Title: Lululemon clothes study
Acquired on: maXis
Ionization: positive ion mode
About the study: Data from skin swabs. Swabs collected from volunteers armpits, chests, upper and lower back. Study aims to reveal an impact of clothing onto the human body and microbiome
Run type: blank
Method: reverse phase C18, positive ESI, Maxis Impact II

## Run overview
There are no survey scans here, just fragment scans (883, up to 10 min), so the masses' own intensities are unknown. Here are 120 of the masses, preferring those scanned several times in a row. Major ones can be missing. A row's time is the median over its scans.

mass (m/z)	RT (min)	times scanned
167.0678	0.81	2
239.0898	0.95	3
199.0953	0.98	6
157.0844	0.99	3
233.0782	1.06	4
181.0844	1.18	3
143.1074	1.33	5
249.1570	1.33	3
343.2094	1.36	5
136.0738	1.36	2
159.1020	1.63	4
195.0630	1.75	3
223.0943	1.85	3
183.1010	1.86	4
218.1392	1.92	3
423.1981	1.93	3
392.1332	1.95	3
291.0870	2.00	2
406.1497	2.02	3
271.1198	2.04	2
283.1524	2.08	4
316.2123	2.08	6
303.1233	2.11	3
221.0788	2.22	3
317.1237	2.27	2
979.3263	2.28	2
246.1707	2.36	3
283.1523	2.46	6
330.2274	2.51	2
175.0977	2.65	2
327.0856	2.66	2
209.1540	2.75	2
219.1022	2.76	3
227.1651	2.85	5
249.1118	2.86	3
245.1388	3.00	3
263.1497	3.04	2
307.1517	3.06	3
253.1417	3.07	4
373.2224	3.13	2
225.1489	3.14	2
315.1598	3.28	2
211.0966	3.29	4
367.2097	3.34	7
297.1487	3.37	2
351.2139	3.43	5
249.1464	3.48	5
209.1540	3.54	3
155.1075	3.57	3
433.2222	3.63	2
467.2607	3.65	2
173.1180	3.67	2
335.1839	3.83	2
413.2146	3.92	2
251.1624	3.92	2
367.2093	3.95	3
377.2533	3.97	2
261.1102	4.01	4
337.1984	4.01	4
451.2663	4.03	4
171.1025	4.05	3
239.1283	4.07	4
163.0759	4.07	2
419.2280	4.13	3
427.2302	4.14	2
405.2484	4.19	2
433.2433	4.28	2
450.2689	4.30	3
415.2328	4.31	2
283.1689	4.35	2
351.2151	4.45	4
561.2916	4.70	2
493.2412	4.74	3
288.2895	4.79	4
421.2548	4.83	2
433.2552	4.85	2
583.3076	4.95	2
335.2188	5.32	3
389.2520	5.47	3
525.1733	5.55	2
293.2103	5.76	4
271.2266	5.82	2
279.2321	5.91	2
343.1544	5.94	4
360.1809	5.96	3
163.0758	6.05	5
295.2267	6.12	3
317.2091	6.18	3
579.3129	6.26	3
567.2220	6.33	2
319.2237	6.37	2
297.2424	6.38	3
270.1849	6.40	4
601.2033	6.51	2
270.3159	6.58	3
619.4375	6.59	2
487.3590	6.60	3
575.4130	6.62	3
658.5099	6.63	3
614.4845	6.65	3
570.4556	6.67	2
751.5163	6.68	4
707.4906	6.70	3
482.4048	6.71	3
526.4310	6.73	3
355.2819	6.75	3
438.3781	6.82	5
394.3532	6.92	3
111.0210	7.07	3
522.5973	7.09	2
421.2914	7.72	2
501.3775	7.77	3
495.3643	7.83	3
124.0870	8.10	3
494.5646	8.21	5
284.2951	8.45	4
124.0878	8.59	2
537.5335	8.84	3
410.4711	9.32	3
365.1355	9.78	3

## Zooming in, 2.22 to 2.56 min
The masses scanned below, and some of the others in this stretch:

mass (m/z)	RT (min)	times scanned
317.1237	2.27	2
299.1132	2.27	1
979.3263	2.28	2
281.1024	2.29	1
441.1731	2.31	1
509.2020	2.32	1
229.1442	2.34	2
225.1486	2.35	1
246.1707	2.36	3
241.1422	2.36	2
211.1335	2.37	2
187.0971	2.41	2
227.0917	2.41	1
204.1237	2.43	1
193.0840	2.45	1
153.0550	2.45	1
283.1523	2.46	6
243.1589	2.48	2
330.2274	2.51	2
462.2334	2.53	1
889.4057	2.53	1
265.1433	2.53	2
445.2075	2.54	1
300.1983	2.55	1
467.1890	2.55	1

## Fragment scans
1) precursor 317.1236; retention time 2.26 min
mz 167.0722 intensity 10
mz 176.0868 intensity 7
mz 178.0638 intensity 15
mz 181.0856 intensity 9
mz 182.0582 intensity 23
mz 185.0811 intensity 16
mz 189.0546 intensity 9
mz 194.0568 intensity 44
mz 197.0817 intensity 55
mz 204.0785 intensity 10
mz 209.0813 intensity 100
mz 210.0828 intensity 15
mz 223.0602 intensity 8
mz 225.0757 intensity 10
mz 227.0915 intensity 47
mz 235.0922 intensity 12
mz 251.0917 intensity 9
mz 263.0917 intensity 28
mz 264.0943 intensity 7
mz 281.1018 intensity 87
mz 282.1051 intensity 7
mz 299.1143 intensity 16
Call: Tentative composition C14H21O8+. This scan alone may not settle the call. Confidence 0.71.
Peak formulas, by exact mass: 167.0722 = C9H11O3+; 181.0856 = C10H13O3+; 185.0811 = C9H13O4+; 189.0546 = C11H9O3+; 197.0817 = C10H13O4+; 209.0813 = C11H13O4+; 223.0602 = C11H11O5+; 225.0757 = C11H13O5+; 227.0915 = C11H15O5+; 251.0917 = C13H15O5+; 263.0917 = C14H15O5+; 281.1018 = C14H17O6+; 299.1143 = C14H19O7+

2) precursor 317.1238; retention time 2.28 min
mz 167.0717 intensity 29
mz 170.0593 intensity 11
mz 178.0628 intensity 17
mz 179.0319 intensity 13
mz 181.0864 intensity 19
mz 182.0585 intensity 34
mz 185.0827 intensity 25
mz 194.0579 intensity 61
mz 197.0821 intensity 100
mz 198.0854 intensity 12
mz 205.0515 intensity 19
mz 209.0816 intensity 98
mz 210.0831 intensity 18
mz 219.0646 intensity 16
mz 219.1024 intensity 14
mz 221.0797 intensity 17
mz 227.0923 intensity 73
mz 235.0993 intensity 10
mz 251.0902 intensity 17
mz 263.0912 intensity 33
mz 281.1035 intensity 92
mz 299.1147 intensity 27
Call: Likely formula C14H20O8 ([M+H]+, ion C14H21O8+). Confidence 0.83.
Peak formulas, by exact mass: 167.0717 = C9H11O3+; 181.0864 = C10H13O3+; 185.0827 = C9H13O4+; 197.0821 = C10H13O4+; 205.0515 = C11H9O4+; 209.0816 = C11H13O4+; 219.0646 = C12H11O4+; 219.1024 = C13H15O3+; 221.0797 = C12H13O4+; 227.0923 = C11H15O5+; 235.0993 = C13H15O4+; 251.0902 = C13H15O5+; 263.0912 = C14H15O5+; 281.1035 = C14H17O6+; 299.1147 = C14H19O7+

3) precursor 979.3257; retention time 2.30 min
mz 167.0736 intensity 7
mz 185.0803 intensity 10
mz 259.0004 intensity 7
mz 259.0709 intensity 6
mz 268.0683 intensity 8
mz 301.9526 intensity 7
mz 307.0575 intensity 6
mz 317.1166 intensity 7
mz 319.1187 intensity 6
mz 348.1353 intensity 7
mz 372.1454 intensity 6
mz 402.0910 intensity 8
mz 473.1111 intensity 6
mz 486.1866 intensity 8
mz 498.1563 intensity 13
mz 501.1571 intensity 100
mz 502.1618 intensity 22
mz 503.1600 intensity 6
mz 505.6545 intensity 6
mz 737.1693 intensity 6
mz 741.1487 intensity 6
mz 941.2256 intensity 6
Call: Composition C40H60NaO26+; not identified further. This scan alone may not settle the call. Confidence 0.95.
Peak formulas, by exact mass: 259.0709 = C16H12NaO2+

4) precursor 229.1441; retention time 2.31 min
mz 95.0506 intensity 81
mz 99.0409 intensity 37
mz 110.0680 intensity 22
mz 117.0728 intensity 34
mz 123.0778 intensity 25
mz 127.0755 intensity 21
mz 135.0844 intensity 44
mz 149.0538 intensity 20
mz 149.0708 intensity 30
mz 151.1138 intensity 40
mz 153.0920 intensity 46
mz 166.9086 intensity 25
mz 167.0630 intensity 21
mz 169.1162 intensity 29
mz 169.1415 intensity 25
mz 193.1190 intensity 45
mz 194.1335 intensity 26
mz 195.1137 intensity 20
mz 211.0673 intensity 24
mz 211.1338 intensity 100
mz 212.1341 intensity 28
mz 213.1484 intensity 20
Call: Tentative composition C12H21O4+. Some main peaks are unassigned, so the spectrum may be mixed.

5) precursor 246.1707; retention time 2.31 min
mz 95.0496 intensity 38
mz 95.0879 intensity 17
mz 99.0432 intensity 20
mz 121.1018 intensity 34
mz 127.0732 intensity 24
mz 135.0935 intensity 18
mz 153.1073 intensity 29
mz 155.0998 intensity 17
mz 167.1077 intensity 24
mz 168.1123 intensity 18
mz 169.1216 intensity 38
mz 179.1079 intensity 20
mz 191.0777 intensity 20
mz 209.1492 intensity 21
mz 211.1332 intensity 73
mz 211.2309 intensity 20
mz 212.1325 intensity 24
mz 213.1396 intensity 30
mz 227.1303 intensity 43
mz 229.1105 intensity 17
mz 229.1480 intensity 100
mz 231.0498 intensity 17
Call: Tentative composition C12H24NO4+.

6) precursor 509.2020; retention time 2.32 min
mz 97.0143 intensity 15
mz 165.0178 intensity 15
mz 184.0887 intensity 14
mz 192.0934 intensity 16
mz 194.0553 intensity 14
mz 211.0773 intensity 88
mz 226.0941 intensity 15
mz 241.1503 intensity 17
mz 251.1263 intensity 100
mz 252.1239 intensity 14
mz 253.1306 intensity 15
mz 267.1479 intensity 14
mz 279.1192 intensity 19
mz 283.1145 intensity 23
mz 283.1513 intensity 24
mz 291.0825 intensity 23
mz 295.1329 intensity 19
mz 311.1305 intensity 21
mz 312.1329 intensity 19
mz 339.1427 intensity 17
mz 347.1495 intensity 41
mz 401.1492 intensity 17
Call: Tentative composition C25H33O11+. Confidence 0.54.
Peak formulas, by exact mass: 165.0178 = C8H5O4+; 211.0773 = C14H11O2+; 251.1263 = C14H19O4+; 279.1192 = C22H15+; 283.1145 = C14H19O6+; 295.1329 = C19H19O3+; 339.1427 = C17H23O7+; 347.1495 = C19H23O6+; 401.1492 = C18H25O10+

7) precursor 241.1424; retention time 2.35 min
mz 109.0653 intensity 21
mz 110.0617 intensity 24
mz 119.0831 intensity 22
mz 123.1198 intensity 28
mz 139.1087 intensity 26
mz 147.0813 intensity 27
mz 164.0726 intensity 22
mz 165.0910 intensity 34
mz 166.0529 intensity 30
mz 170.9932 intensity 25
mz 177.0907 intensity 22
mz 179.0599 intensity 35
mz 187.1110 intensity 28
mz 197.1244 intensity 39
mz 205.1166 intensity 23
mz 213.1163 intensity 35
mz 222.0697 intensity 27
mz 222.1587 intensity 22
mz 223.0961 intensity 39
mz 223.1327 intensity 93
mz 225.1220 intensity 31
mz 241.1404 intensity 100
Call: Tentative composition C13H21O4+. Some main peaks are unassigned, so the spectrum may be mixed.

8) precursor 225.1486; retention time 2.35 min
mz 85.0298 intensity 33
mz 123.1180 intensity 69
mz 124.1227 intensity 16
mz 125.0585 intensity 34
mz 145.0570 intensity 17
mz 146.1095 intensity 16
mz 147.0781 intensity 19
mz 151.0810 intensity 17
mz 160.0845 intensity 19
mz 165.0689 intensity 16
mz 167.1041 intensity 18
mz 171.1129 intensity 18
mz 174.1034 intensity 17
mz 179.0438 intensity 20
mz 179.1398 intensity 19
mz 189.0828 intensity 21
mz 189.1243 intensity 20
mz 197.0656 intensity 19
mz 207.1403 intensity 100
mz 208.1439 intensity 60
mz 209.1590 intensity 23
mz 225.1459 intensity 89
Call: Composition C13H21O3+; not identified further.

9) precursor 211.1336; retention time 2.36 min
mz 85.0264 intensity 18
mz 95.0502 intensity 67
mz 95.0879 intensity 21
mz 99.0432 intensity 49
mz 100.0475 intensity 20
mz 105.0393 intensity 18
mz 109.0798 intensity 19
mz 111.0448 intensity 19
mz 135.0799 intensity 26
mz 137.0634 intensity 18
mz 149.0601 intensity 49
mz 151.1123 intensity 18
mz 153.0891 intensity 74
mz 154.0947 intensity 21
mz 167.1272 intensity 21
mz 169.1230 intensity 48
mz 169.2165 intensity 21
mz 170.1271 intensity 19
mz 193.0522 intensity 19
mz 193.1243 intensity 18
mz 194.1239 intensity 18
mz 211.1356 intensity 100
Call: Tentative composition C12H19O3+.

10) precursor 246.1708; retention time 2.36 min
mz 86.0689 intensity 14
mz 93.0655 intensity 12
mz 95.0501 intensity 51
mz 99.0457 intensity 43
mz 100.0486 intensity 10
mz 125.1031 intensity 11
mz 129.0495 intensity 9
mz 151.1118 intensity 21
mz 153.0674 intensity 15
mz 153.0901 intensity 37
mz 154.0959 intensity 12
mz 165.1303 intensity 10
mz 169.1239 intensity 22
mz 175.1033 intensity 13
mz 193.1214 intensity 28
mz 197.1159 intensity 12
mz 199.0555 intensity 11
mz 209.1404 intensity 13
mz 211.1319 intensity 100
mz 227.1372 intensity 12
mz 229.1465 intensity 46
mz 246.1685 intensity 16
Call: Tentative composition C12H24NO4+. Confidence 0.72.
Peak formulas, by exact mass: 95.0501 = C6H7O+; 99.0457 = C5H7O2+; 151.1118 = C10H15O+; 153.0901 = C9H13O2+; 169.1239 = C10H17O2+; 193.1214 = C12H17O2+; 197.1159 = C11H17O3+; 211.1319 = C12H19O3+; 246.1685 = C12H24NO4+ precursor

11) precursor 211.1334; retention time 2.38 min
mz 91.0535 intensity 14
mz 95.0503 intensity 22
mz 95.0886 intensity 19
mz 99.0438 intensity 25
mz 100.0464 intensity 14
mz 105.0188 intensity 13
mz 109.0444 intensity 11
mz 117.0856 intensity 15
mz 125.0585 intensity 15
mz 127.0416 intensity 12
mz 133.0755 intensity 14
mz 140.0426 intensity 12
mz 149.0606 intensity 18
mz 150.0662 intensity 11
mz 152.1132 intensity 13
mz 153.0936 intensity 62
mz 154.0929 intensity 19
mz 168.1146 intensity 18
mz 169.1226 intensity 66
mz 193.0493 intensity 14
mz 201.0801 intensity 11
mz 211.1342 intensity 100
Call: Tentative composition C12H19O3+.

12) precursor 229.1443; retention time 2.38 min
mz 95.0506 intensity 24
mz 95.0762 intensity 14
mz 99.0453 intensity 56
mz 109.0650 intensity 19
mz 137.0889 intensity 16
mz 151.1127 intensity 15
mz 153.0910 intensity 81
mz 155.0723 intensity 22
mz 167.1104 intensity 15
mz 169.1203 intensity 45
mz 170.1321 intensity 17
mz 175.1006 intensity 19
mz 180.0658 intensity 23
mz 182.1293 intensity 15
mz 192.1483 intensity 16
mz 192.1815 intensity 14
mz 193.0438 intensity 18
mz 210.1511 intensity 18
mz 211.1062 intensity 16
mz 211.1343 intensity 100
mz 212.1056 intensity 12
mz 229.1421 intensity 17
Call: Tentative composition C12H21O4+. Confidence 0.57.
Candidates for C12H20O4 [M+H]+, with the chance of each: COC1CC2OC3(CCCCC3)OC2CO1, p=0.18; COC1OC2(C)CCC3CCCCC31OO2, p=0.04; none of these, p=0.78
Peak formulas, by exact mass: 95.0506 = C6H7O+; 99.0453 = C5H7O2+; 109.0650 = C7H9O+; 151.1127 = C10H15O+; 153.0910 = C9H13O2+; 211.1343 = C12H19O3+; 229.1421 = C12H21O4+ precursor

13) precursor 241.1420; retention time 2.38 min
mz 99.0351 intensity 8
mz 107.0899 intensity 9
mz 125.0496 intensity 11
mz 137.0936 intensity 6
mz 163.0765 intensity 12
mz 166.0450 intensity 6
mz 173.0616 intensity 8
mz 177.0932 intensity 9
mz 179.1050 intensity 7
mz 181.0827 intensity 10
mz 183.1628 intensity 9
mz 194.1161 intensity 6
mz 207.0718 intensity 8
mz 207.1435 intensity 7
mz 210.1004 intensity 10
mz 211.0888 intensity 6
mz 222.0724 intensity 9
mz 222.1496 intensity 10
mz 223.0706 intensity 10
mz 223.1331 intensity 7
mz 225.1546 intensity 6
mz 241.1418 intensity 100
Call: Tentative composition C13H21O4+. This scan alone may not settle the call.

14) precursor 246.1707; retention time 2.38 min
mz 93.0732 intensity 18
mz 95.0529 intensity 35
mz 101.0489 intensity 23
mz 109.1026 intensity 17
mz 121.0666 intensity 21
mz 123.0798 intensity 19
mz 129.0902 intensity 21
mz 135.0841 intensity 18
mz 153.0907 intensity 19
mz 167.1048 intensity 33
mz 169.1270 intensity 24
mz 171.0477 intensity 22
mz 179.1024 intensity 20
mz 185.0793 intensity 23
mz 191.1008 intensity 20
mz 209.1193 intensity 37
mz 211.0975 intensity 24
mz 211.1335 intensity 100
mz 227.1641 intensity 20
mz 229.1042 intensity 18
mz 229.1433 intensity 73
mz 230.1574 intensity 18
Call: Composition C12H24NO4+; not identified further.

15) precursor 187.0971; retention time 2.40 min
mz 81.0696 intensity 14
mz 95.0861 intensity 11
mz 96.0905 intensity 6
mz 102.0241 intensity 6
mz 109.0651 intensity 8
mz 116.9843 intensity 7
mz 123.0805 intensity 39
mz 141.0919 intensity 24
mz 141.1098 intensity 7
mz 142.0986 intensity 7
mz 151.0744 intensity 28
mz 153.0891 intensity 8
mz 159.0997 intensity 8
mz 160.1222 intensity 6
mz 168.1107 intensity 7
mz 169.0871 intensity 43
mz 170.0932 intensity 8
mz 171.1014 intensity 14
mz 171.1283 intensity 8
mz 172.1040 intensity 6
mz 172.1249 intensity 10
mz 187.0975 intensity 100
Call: Likely formula C9H14O4 ([M+H]+, ion C9H15O4+). This scan alone may not settle the call. Confidence 0.83.
Peak formulas, by exact mass: 81.0696 = C6H9+; 95.0861 = C7H11+; 109.0651 = C7H9O+; 123.0805 = C8H11O+; 141.0919 = C8H13O2+; 151.0744 = C9H11O2+; 169.0871 = C9H13O3+; 187.0975 = C9H15O4+ precursor

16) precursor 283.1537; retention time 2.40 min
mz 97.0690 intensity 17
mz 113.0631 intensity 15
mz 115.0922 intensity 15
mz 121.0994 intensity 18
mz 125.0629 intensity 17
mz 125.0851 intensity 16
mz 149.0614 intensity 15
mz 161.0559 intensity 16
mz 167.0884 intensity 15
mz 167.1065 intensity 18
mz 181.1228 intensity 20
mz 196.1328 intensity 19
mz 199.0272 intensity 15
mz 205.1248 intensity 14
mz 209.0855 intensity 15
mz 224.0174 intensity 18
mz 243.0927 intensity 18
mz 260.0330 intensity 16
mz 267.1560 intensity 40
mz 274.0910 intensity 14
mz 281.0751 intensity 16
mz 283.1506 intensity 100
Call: Tentative composition C15H23O5+. This scan alone may not settle the call. Some main peaks are unassigned, so the spectrum may be mixed.

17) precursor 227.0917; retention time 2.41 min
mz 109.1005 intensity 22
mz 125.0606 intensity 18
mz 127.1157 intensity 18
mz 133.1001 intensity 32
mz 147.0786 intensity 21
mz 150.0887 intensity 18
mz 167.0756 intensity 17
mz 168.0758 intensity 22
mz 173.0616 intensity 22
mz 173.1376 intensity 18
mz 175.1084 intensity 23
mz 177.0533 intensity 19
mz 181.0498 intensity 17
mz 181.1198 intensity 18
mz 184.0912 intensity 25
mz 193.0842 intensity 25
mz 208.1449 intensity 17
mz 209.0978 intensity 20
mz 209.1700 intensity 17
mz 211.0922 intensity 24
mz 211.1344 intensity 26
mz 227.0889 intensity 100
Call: Tentative composition C11H15O5+. This scan alone may not settle the call.

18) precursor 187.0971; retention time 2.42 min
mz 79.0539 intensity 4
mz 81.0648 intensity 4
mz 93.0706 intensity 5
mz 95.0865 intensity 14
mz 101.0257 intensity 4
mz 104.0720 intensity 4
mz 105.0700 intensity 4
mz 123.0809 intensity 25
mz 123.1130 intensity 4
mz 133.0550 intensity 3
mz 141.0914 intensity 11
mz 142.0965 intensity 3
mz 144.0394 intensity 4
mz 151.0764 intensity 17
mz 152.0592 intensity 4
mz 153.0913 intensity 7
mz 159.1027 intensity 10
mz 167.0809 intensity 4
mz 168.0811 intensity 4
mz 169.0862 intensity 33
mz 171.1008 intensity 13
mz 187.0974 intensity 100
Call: Likely formula C9H14O4 ([M+H]+, ion C9H15O4+). Confidence 0.80.
Peak formulas, by exact mass: 79.0539 = C6H7+; 93.0706 = C7H9+; 95.0865 = C7H11+; 105.0700 = C8H9+; 123.0809 = C8H11O+; 141.0914 = C8H13O2+; 151.0764 = C9H11O2+; 159.1027 = C8H15O3+; 169.0862 = C9H13O3+; 187.0974 = C9H15O4+ precursor

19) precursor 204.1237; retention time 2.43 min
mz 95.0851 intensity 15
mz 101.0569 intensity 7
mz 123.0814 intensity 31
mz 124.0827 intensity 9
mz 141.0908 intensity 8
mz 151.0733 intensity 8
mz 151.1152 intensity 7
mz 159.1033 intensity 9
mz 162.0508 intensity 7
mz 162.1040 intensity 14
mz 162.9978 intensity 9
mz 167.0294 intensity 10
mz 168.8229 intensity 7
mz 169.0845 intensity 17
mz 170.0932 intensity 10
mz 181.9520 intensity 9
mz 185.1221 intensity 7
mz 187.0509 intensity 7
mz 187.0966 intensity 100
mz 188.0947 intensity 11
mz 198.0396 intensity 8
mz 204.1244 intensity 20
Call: Elutes with scan 15, and together they fit one molecule, C9H14O4, as [M+H]+ there and [M+NH4]+ here. So this ion is probably C9H18NO4+.
Peak formulas, by exact mass: 95.0851 = C7H11+; 123.0814 = C8H11O+; 141.0908 = C8H13O2+; 159.1033 = C8H15O3+; 169.0845 = C9H13O3+; 187.0966 = C9H15O4+; 204.1244 = C9H18NO4+ precursor

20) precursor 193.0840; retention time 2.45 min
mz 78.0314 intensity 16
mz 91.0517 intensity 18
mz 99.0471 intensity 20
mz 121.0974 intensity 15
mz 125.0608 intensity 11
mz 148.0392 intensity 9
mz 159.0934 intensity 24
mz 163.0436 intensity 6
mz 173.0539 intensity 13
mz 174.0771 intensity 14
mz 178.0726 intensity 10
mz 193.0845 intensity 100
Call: Tentative composition C9H14NaO3+. This scan alone may not settle the call.

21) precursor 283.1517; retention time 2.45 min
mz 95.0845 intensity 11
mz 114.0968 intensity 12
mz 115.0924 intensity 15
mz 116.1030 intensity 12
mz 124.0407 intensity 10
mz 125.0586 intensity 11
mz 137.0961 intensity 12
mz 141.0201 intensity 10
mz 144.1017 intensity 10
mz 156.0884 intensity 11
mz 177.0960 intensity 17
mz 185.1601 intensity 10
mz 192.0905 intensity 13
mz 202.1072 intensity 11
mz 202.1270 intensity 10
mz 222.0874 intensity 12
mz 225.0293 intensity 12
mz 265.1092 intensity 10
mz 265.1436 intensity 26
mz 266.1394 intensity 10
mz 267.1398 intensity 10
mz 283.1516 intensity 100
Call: Tentative composition C15H23O5+. This scan alone may not settle the call.

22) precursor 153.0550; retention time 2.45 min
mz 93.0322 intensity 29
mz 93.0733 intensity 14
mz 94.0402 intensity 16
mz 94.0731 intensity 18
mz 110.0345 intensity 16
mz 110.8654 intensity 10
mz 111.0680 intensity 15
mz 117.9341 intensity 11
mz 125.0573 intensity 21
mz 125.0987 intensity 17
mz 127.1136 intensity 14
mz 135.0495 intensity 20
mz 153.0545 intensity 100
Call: Tentative composition C8H9O3+.

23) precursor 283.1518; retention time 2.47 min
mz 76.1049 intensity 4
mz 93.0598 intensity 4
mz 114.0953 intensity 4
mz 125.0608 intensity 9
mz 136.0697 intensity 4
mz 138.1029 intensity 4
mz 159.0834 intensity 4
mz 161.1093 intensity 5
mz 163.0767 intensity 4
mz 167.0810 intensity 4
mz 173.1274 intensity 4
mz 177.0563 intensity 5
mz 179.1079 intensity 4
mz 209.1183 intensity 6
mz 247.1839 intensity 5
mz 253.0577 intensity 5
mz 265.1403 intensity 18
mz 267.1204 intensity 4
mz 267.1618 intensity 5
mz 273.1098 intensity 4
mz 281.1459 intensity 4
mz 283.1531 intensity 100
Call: Tentative composition C15H23O5+. This scan alone may not settle the call.

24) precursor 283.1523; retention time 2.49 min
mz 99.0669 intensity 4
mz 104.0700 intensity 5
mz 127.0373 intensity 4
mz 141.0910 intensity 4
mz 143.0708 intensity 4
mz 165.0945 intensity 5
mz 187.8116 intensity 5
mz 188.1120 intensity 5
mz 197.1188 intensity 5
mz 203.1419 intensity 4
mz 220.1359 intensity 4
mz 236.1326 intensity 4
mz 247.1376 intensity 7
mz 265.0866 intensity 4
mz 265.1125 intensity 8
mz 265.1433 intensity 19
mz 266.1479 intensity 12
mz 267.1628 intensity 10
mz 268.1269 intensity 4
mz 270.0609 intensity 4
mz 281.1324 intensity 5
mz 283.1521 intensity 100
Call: Tentative composition C15H23O5+. This scan alone may not settle the call.

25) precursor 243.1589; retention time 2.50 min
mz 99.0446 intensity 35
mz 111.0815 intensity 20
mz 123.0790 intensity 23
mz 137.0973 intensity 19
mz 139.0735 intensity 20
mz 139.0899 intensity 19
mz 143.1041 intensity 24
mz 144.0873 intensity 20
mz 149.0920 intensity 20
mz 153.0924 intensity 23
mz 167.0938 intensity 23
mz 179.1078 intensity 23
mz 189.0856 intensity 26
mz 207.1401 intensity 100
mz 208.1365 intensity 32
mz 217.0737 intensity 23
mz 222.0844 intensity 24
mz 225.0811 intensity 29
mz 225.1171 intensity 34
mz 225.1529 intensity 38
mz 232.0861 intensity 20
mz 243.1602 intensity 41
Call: Tentative composition C13H23O4+. Some main peaks are unassigned, so the spectrum may be mixed.

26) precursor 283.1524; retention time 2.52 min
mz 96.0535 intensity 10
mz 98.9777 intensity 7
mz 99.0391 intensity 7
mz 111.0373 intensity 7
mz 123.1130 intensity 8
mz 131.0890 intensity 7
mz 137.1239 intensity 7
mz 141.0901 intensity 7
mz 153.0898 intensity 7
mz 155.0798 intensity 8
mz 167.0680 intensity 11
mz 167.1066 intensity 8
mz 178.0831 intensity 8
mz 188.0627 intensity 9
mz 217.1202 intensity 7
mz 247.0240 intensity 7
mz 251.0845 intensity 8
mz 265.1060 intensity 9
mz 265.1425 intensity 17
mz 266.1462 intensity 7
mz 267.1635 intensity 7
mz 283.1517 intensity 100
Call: Tentative composition C15H23O5+. This scan alone may not settle the call.

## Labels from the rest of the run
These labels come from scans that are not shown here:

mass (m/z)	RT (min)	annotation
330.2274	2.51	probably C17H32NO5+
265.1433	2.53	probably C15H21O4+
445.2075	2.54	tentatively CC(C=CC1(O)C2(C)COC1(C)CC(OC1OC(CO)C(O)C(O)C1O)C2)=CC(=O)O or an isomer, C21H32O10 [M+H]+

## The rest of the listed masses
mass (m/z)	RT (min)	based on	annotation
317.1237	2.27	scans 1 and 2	probably C14H20O8 [M+H]+
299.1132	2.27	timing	probably [M+H-H2O]+ of the molecule that gives 317.1237 (C14H20O8)
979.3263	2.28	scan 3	probably C40H60NaO26+
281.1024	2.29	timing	probably [M+H-2H2O]+ of the molecule that gives 317.1237 (C14H20O8)
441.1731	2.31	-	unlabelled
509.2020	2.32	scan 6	tentatively C25H33O11+
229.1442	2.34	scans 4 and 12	tentatively C12H21O4+ (the spectrum may be mixed)
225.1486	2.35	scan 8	probably C13H21O3+
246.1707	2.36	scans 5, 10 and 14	tentatively C12H24NO4+
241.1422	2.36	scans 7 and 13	tentatively C13H21O4+ (the spectrum may be mixed)
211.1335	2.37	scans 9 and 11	tentatively C12H19O3+
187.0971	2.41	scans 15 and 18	probably C9H14O4 [M+H]+
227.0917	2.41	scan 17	tentatively C11H15O5+
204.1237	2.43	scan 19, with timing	probably [M+NH4]+ of the molecule that gives 187.0971 (C9H14O4)
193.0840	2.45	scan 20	tentatively C9H14NaO3+
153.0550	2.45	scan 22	tentatively C8H9O3+
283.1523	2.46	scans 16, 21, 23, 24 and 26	tentatively C15H23O5+ (the spectrum may be mixed)
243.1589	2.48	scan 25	tentatively C13H23O4+ (the spectrum may be mixed)
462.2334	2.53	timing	probably [M+NH4]+ of the molecule that gives 445.2075 (C21H32O10)
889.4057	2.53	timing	probably [2M+H]+ of the molecule that gives 445.2075 (C21H32O10)
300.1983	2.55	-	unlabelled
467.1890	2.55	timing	probably [M+Na]+ of the molecule that gives 445.2075 (C21H32O10)

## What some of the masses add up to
- At 2.27 min, 3 masses probably come from one molecule, C14H20O8: 317.1237 [M+H]+, 299.1132 [M+H-H2O]+ and 281.1024 [M+H-2H2O]+.
- At 2.41 min, 2 masses probably come from one molecule, C9H14O4: 187.0971 [M+H]+ and 204.1237 [M+NH4]+.
- At 2.54 min, 4 masses probably come from one molecule, tentatively CC(C=CC1(O)C2(C)COC1(C)CC(OC1OC(CO)C(O)C(O)C1O)C2)=CC(=O)O or an isomer (C21H32O10): 445.2075 [M+H]+, 467.1890 [M+Na]+, 462.2334 [M+NH4]+ and 889.4057 [2M+H]+.